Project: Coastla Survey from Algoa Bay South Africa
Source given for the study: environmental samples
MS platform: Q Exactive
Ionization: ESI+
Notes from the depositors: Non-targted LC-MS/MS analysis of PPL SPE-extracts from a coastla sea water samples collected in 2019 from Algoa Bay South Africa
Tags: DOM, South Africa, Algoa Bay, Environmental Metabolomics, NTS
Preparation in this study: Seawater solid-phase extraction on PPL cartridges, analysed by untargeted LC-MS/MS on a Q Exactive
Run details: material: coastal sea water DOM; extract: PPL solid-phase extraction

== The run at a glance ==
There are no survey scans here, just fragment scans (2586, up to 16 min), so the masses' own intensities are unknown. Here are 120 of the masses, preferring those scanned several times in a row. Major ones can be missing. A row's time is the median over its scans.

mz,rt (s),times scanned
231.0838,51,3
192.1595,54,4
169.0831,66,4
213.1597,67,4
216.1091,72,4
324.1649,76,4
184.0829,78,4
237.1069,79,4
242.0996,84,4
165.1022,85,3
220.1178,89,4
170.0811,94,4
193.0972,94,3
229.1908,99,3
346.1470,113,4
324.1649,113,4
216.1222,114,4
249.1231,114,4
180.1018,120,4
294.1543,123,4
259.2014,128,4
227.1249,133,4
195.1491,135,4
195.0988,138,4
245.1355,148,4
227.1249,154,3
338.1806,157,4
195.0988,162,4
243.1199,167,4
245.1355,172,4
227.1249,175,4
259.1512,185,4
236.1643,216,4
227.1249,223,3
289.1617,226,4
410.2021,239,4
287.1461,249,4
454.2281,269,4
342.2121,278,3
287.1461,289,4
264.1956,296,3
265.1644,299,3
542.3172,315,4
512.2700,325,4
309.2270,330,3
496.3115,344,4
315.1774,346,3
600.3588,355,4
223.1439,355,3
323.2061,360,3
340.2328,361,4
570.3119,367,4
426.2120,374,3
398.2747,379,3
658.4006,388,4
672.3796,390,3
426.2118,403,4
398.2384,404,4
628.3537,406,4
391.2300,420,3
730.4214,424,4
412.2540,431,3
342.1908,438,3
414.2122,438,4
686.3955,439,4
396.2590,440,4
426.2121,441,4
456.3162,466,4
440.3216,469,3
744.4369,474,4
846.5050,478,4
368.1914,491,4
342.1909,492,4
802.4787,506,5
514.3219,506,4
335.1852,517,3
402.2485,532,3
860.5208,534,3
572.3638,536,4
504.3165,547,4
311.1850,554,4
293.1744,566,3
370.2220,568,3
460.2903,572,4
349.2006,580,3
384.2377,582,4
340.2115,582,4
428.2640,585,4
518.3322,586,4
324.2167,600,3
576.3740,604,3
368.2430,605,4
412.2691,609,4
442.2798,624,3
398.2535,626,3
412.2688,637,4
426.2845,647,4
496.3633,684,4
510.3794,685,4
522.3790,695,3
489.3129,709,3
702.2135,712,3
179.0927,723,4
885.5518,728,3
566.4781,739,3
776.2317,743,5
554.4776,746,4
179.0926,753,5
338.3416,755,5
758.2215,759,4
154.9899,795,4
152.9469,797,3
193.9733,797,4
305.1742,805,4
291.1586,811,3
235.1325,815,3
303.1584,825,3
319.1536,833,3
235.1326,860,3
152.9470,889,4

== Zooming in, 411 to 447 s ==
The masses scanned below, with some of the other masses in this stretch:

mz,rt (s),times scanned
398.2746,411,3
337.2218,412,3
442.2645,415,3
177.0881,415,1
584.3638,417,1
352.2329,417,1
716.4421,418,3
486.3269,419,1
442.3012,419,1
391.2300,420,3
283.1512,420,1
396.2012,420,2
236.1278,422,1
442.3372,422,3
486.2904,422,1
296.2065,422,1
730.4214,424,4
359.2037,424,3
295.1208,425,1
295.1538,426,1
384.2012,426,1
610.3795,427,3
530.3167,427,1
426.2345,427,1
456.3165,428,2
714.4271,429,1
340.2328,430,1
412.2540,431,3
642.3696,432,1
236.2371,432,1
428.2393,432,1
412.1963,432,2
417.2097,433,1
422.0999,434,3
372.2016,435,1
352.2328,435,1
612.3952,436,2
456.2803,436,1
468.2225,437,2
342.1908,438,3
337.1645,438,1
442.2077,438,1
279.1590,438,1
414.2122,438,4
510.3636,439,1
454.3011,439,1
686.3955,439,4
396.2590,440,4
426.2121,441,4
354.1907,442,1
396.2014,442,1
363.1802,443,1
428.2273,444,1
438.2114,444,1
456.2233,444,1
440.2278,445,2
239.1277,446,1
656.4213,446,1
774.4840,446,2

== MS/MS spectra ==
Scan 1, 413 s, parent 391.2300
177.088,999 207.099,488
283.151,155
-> Hexa(methoxymethyl)melamine, COCN(COC)c1nc(N(COC)COC)nc(N(COC)COC)n1; C15H30N6O6, [M+H]+. No standard was run. Confidence 0.93. Likely class: Organonitrogen compounds.
Chance of each structure for C15H30N6O6 [M+H]+:
Hexa(methoxymethyl)melamine, COCN(COC)c1nc(N(COC)COC)nc(N(COC)COC)n1 0.93
other 0.07

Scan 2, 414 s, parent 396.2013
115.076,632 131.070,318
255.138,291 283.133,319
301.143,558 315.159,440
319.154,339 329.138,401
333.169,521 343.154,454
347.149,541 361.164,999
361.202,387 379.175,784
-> Ion C20H30NO7+, likely [M+NH4]+ of C20H26O7; structure open. Confidence 0.95.
Annotated peaks:
379.175 C20H27O7+
361.164 C20H25O6+
347.149 C19H23O6+
343.154 C20H23O5+
333.169 C19H25O5+
329.138 C19H21O5+
319.154 C18H23O5+
315.159 C19H23O4+
301.143 C18H21O4+
283.133 C18H19O3+
255.138 C17H19O2+
131.070 C6H11O3+
115.076 C6H11O2+

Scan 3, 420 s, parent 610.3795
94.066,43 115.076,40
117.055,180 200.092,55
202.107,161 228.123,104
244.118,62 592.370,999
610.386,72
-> Formula C29H55NO12 ([M+H]+), rings plus double bonds: 3. No structure assigned.
Annotated peaks:
610.386 C29H56NO12+ precursor
592.370 C29H54NO11+
244.118 C11H18NO5+
228.123 C11H18NO4+
202.107 C9H16NO4+
200.092 C9H14NO4+
117.055 C5H9O3+
115.076 C6H11O2+
94.066 C6H8N+

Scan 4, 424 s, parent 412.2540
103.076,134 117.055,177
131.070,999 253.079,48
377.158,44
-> Ion C18H38NO9+, likely [M+NH4]+ of C18H34O9; structure open. Confidence 0.90.
Annotated peaks:
131.070 C6H11O3+
117.055 C5H9O3+
103.076 C5H11O2+

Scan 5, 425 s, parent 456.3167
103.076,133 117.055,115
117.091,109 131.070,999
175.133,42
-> Ion C21H46NO9+, likely [M+NH4]+ of C21H42O9; structure open. Confidence 0.93.
Annotated peaks:
175.133 C9H19O3+
131.070 C6H11O3+
117.091 C6H13O2+
117.055 C5H9O3+
103.076 C5H11O2+

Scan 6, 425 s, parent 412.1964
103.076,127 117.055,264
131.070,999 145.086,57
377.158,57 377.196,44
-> Ion C20H30NO8+, likely [M+NH4]+ of C20H26O8; structure open. Confidence 0.94.
Annotated peaks:
145.086 C7H13O3+
131.070 C6H11O3+
117.055 C5H9O3+
103.076 C5H11O2+

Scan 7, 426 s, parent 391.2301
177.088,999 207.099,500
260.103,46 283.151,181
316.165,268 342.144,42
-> Level 2: Hexa(methoxymethyl)melamine | C15H30N6O6 | [M+H]+ | N(COC)(COC)c1nc(N(COC)COC)nc(N(COC)COC)n1. Belongs to Organic nitrogen compounds / Organonitrogen compounds.
Annotated peaks:
177.088 C7H9N6+

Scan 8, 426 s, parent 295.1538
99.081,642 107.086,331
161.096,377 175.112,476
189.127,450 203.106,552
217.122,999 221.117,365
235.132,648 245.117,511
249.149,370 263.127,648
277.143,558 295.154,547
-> Ion C16H23O5+, likely [M+H]+ of C16H22O5; structure open. Confidence 0.88.
Annotated peaks:
295.154 C16H23O5+ precursor
277.143 C16H21O4+
263.127 C15H19O4+
249.149 C15H21O3+
245.117 C15H17O3+
221.117 C13H17O3+
217.122 C14H17O2+
203.106 C13H15O2+
189.127 C13H17O+
175.112 C12H15O+
161.096 C11H13O+
107.086 C8H11+
99.081 C6H11O+

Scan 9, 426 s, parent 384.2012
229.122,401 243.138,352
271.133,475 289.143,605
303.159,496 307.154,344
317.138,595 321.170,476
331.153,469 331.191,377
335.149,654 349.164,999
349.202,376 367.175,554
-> Ion C19H30NO7+, likely [M+NH4]+ of C19H26O7; structure open. Confidence 0.98.
Annotated peaks:
367.175 C19H27O7+
349.164 C19H25O6+
335.149 C18H23O6+
331.153 C19H23O5+
321.170 C18H25O5+
317.138 C18H21O5+
307.154 C17H23O5+
303.159 C18H23O4+
289.143 C17H21O4+
271.133 C17H19O3+
243.138 C16H19O2+

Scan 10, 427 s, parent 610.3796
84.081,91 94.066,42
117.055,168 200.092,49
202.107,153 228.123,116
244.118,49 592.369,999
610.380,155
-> Best formula C29H55NO12 as [M+H]+; not identified further.
Annotated peaks:
610.380 C29H56NO12+ precursor
592.369 C29H54NO11+
244.118 C11H18NO5+
228.123 C11H18NO4+
202.107 C9H16NO4+
200.092 C9H14NO4+
117.055 C5H9O3+
94.066 C6H8N+
84.081 C5H10N+

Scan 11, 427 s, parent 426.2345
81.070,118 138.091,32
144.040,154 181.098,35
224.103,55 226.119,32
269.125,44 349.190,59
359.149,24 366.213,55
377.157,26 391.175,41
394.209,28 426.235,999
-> Precursor loses CH4O to 394.209, C2H4O2 to 366.213. Fragments with one fitting formula: 138.091 C8H12NO+. No confident formula. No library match.

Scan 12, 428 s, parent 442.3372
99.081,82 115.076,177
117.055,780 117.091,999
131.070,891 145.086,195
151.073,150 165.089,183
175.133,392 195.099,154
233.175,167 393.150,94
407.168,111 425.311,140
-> Tentatively PPG (7), CC(O)COC(C)COC(C)COC(C)COC(C)COC(C)COC(C)CO or a related isomer (C21H44O8, [M+NH4]+). Confidence 0.64. Likely class: Organooxygen compounds.
Annotated peaks:
425.311 C21H45O8+
233.175 C12H25O4+
175.133 C9H19O3+
145.086 C7H13O3+
131.070 C6H11O3+
117.091 C6H13O2+
117.055 C5H9O3+
115.076 C6H11O2+
99.081 C6H11O+
Chance of each structure for C21H44O8 [M+NH4]+:
PPG (7), CC(O)COC(C)COC(C)COC(C)COC(C)COC(C)COC(C)CO 0.39
OCCCOCCCOCCCOCCCOCCCOCCCOCCCO 0.16
other 0.45

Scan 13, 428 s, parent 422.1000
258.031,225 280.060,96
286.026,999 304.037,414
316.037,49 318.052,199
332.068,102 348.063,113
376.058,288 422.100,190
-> Tentatively O-Des[2-aminoethyl]-O-carboxymethyl dehydroamlodipine, CCOC(=O)c1c(COCC(=O)O)nc(C)c(C(=O)OC)c1-c1ccccc1Cl (C20H20ClNO7, [M+H]+). Confidence 0.65. Likely class: Benzene and substituted derivatives.
Annotated peaks:
422.100 C20H21ClNO7+ precursor
376.058 C18H15ClNO6+
348.063 C17H15ClNO5+
332.068 C17H15ClNO4+
318.052 C16H13ClNO4+
316.037 C16H11ClNO4+
304.037 C15H11ClNO4+
286.026 C15H9ClNO3+
258.031 C14H9ClNO2+
Chance of each structure for C20H20ClNO7 [M+H]+:
O-Des[2-aminoethyl]-O-carboxymethyl dehydroamlodipine, CCOC(=O)c1c(COCC(=O)O)nc(C)c(C(=O)OC)c1-c1ccccc1Cl 0.65
CCOC(=O)c1c(COCC(=O)OC)nc(C)c(C(=O)O)c1-c1ccccc1Cl (in silico) 0.03
other 0.32

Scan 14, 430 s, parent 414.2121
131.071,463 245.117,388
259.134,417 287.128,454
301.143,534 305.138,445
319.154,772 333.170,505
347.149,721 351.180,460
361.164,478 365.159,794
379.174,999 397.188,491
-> Ion C20H32NO8+, likely [M+NH4]+ of C20H28O8; structure open. Confidence 0.96.
Annotated peaks:
365.159 C19H25O7+
351.180 C19H27O6+
347.149 C19H23O6+
333.170 C19H25O5+
319.154 C18H23O5+
305.138 C17H21O5+
301.143 C18H21O4+
287.128 C17H19O4+
131.071 C6H11O3+

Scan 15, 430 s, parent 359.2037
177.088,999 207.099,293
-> Ion formula C14H27N6O5+; adduct and structure open. Confidence 0.95. Likely class: Organonitrogen compounds. A better scan would help confirm this.
Annotated peaks:
177.088 C7H9N6+

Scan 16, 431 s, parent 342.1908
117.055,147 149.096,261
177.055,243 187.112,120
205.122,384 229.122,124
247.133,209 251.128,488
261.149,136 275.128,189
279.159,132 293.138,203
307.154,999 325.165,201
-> Ion C17H28NO6+, likely [M+NH4]+ of C17H24O6; structure open. Confidence 0.99.
Annotated peaks:
325.165 C17H25O6+
307.154 C17H23O5+
293.138 C16H21O5+
279.159 C16H23O4+
275.128 C16H19O4+
261.149 C16H21O3+
251.128 C14H19O4+
247.133 C15H19O3+
229.122 C15H17O2+
205.122 C13H17O2+
187.112 C13H15O+
177.055 C10H9O3+
149.096 C10H13O+
117.055 C5H9O3+

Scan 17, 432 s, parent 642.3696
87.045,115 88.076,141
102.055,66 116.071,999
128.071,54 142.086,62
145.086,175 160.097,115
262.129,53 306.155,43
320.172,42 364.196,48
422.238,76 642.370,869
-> Candidate ion formulas, none certain: C29H56NO14+, score 0.87. Assuming C29H56NO14+: fragment formulas: 422.238 C19H36NO9+, 364.196 C16H30NO8+, 320.172 C14H26NO7+, 306.155 C13H24NO7+, 262.129 C11H20NO6+, 160.097 C7H14NO3+, 145.086 C7H13O3+, 87.045 C4H7O2+. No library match.

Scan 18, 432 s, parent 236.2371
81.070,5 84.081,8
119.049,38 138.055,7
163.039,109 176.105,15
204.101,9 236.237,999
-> Fragments with one fitting formula: 84.081 C5H10N+. No confident formula. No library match.

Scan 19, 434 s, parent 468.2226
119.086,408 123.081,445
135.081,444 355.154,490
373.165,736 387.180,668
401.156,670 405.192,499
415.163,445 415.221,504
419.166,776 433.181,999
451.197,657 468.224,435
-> Ion formula C23H34NO9+; adduct and structure open. Confidence 1.00.
Annotated peaks:
468.224 C23H34NO9+ precursor
451.197 C23H31O9+
415.221 C20H33NO8+•
405.192 C22H29O7+
387.180 C22H27O6+
373.165 C21H25O6+
355.154 C21H23O5+
135.081 C9H11O+
123.081 C8H11O+
119.086 C9H11+

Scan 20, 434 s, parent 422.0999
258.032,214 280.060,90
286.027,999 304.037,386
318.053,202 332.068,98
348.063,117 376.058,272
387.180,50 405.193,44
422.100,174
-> Tentatively O-Des[2-aminoethyl]-O-carboxymethyl dehydroamlodipine, CCOC(=O)c1c(COCC(=O)O)nc(C)c(C(=O)OC)c1-c1ccccc1Cl (C20H20ClNO7, [M+H]+). Confidence 0.64. Likely class: Benzene and substituted derivatives.
Annotated peaks:
422.100 C20H21ClNO7+ precursor
376.058 C18H15ClNO6+
348.063 C17H15ClNO5+
332.068 C17H15ClNO4+
318.053 C16H13ClNO4+
304.037 C15H11ClNO4+
286.027 C15H9ClNO3+
258.032 C14H9ClNO2+
Chance of each structure for C20H20ClNO7 [M+H]+:
O-Des[2-aminoethyl]-O-carboxymethyl dehydroamlodipine, CCOC(=O)c1c(COCC(=O)O)nc(C)c(C(=O)OC)c1-c1ccccc1Cl 0.64
CCOC(=O)c1c(COCC(=O)OC)nc(C)c(C(=O)O)c1-c1ccccc1Cl (in silico) 0.03
other 0.33

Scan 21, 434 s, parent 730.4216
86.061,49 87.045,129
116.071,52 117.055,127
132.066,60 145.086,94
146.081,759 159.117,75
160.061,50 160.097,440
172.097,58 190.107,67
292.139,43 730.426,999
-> Candidate ion formulas, none certain: C33H64NO16+, score 0.71. Assuming C33H64NO16+: fragment formulas: 292.139 C12H22NO7+, 190.107 C8H16NO4+, 172.097 C8H14NO3+, 160.097 C7H14NO3+, 160.061 C6H10NO4+, 159.117 C12H15+, 145.086 C7H13O3+, 117.055 C5H9O3+, 87.045 C4H7O2+. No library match.

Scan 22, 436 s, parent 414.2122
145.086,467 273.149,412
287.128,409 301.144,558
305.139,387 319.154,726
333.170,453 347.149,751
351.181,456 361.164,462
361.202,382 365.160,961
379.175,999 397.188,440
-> Ion C20H32NO8+, likely [M+NH4]+ of C20H28O8; structure open. Confidence 0.95.
Annotated peaks:
379.175 C20H27O7+
365.160 C19H25O7+
351.181 C19H27O6+
347.149 C19H23O6+
333.170 C19H25O5+
319.154 C18H23O5+
305.139 C17H21O5+
301.144 C18H21O4+
287.128 C17H19O4+
273.149 C17H21O3+
145.086 C7H13O3+

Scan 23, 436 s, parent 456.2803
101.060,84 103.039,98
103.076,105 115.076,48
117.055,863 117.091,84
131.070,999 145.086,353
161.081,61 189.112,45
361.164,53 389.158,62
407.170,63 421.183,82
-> Ion C20H42NO10+, likely [M+NH4]+ of C20H38O10; structure open. Confidence 0.72.
Annotated peaks:
189.112 C9H17O4+
161.081 C7H13O4+
145.086 C7H13O3+
131.070 C6H11O3+
117.091 C6H13O2+
117.055 C5H9O3+
115.076 C6H11O2+
103.076 C5H11O2+
103.039 C4H7O3+
101.060 C5H9O2+

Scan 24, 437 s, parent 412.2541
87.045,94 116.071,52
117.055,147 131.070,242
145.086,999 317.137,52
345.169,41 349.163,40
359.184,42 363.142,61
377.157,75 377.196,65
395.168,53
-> Ion C18H38NO9+, likely [M+NH4]+ of C18H34O9; structure open. A better scan would help confirm this. Confidence 0.79.
Annotated peaks:
145.086 C7H13O3+
131.070 C6H11O3+
117.055 C5H9O3+
87.045 C4H7O2+

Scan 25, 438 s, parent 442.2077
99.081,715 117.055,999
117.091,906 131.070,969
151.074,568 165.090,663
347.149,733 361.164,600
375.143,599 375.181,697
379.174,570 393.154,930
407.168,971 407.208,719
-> Ion C21H32NO9+, likely [M+NH4]+ of C21H28O9; structure open. A better scan would help confirm this. Confidence 0.73.
Annotated peaks:
361.164 C20H25O6+
347.149 C19H23O6+
131.070 C6H11O3+
117.091 C6H13O2+
117.055 C5H9O3+
99.081 C6H11O+

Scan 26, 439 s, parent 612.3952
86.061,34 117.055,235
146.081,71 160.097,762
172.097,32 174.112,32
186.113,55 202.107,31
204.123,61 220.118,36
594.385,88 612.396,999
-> Level 4: C29H57NO12 | [M+H]+.
Annotated peaks:
612.396 C29H58NO12+ precursor
594.385 C29H56NO11+
220.118 C9H18NO5+
204.123 C9H18NO4+
202.107 C9H16NO4+
186.113 C9H16NO3+
174.112 C8H16NO3+
172.097 C8H14NO3+
160.097 C7H14NO3+
146.081 C6H12NO3+
117.055 C5H9O3+
86.061 C4H8NO+

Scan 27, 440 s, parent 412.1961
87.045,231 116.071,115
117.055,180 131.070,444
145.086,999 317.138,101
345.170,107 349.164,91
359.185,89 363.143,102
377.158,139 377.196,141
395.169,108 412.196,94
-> Ion C20H30NO8+, likely [M+NH4]+ of C20H26O8; structure open. Confidence 0.93.
Annotated peaks:
412.196 C20H30NO8+ precursor
349.164 C19H25O6+
317.138 C18H21O5+
145.086 C7H13O3+
131.070 C6H11O3+
117.055 C5H9O3+
87.045 C4H7O2+

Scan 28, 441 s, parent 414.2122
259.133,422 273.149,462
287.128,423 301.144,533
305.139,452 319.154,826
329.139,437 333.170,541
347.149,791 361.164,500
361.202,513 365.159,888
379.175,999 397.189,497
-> Ion C20H32NO8+, likely [M+NH4]+ of C20H28O8; structure open. Confidence 0.97.
Annotated peaks:
379.175 C20H27O7+
365.159 C19H25O7+
347.149 C19H23O6+
333.170 C19H25O5+
329.139 C19H21O5+
319.154 C18H23O5+
305.139 C17H21O5+
301.144 C18H21O4+
287.128 C17H19O4+
273.149 C17H21O3+

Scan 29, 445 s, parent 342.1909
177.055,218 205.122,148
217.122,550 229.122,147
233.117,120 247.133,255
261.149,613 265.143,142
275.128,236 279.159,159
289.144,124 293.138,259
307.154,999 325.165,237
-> Ion C17H28NO6+, likely [M+NH4]+ of C17H24O6; structure open. Confidence 0.99.
Annotated peaks:
325.165 C17H25O6+
307.154 C17H23O5+
293.138 C16H21O5+
289.144 C17H21O4+
279.159 C16H23O4+
275.128 C16H19O4+
265.143 C15H21O4+
261.149 C16H21O3+
247.133 C15H19O3+
233.117 C14H17O3+
229.122 C15H17O2+
217.122 C14H17O2+
205.122 C13H17O2+
177.055 C10H9O3+

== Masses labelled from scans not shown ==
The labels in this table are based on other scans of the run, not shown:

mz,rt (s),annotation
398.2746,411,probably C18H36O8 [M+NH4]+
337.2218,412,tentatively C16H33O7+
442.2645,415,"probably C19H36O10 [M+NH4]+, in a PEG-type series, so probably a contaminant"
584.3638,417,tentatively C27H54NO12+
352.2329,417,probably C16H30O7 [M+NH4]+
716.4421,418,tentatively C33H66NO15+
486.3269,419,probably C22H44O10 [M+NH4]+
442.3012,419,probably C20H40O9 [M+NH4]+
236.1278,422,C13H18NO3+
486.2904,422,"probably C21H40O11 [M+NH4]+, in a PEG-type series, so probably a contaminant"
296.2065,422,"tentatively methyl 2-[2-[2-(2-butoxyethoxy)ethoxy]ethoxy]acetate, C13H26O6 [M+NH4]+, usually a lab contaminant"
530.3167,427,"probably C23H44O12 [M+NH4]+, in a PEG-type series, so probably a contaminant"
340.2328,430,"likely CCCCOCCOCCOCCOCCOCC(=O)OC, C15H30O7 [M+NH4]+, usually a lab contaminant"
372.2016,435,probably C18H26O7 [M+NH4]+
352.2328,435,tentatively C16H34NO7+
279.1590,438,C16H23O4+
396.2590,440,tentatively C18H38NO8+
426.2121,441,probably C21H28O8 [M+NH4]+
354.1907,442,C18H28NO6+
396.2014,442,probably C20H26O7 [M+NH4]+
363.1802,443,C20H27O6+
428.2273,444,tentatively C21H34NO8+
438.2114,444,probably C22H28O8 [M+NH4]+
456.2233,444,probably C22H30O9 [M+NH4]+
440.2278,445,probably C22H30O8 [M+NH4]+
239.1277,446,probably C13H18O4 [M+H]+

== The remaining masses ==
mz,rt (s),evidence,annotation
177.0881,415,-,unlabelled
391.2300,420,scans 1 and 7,"Hexa(methoxymethyl)melamine, C15H30N6O6 [M+H]+, usually a lab contaminant"
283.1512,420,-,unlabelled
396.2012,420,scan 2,probably C20H26O7 [M+NH4]+
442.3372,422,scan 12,"tentatively PPG (7) or an isomer, C21H44O8 [M+NH4]+, usually a lab contaminant"
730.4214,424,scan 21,unlabelled
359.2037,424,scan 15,probably C14H27N6O5+
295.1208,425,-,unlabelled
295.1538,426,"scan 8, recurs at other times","probably C16H22O5 [M+H]+ (perhaps background, or a peak's tail)"
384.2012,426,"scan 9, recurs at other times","probably C19H26O7 [M+NH4]+ (perhaps background, or a peak's tail)"
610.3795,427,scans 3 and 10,probably C29H55NO12 [M+H]+
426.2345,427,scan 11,unlabelled
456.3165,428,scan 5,probably C21H42O9 [M+NH4]+
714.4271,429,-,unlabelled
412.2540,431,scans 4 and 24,"probably C18H34O9 [M+NH4]+, in a PEG-type series, so probably a contaminant"
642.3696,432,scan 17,unlabelled
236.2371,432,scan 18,unlabelled
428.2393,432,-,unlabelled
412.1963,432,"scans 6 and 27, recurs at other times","probably C20H26O8 [M+NH4]+ (perhaps background, or a peak's tail)"
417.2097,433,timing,"probably [M+Na]+ of the molecule that gives 412.2540 (C18H34O9), in a PEG-type series, so probably a contaminant"
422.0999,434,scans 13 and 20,"tentatively O-Des[2-aminoethyl]-O-carboxymethyl dehydroamlodipine, C20H20ClNO7 [M+H]+"
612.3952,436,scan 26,probably C29H57NO12 [M+H]+
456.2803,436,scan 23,"probably C20H38O10 [M+NH4]+, in a PEG-type series, so probably a contaminant"
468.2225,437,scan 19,C23H34NO9+
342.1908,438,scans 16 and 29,probably C17H24O6 [M+NH4]+
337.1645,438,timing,probably [M+H-H2O]+ of the molecule that gives 372.2016 (C18H26O7)
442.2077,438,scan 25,probably C21H28O9 [M+NH4]+
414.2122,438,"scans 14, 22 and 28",probably C20H28O8 [M+NH4]+
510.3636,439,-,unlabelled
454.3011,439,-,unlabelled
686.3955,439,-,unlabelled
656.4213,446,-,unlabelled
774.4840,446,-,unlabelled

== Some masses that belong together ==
- At 431 s, 2 masses probably come from one molecule, C18H34O9, in a PEG-type series, so probably a contaminant: 412.2540 [M+NH4]+ and 417.2097 [M+Na]+.
- At 435 s, 2 masses probably come from one molecule, C18H26O7: 372.2016 [M+NH4]+ and 337.1645 [M+H-H2O]+.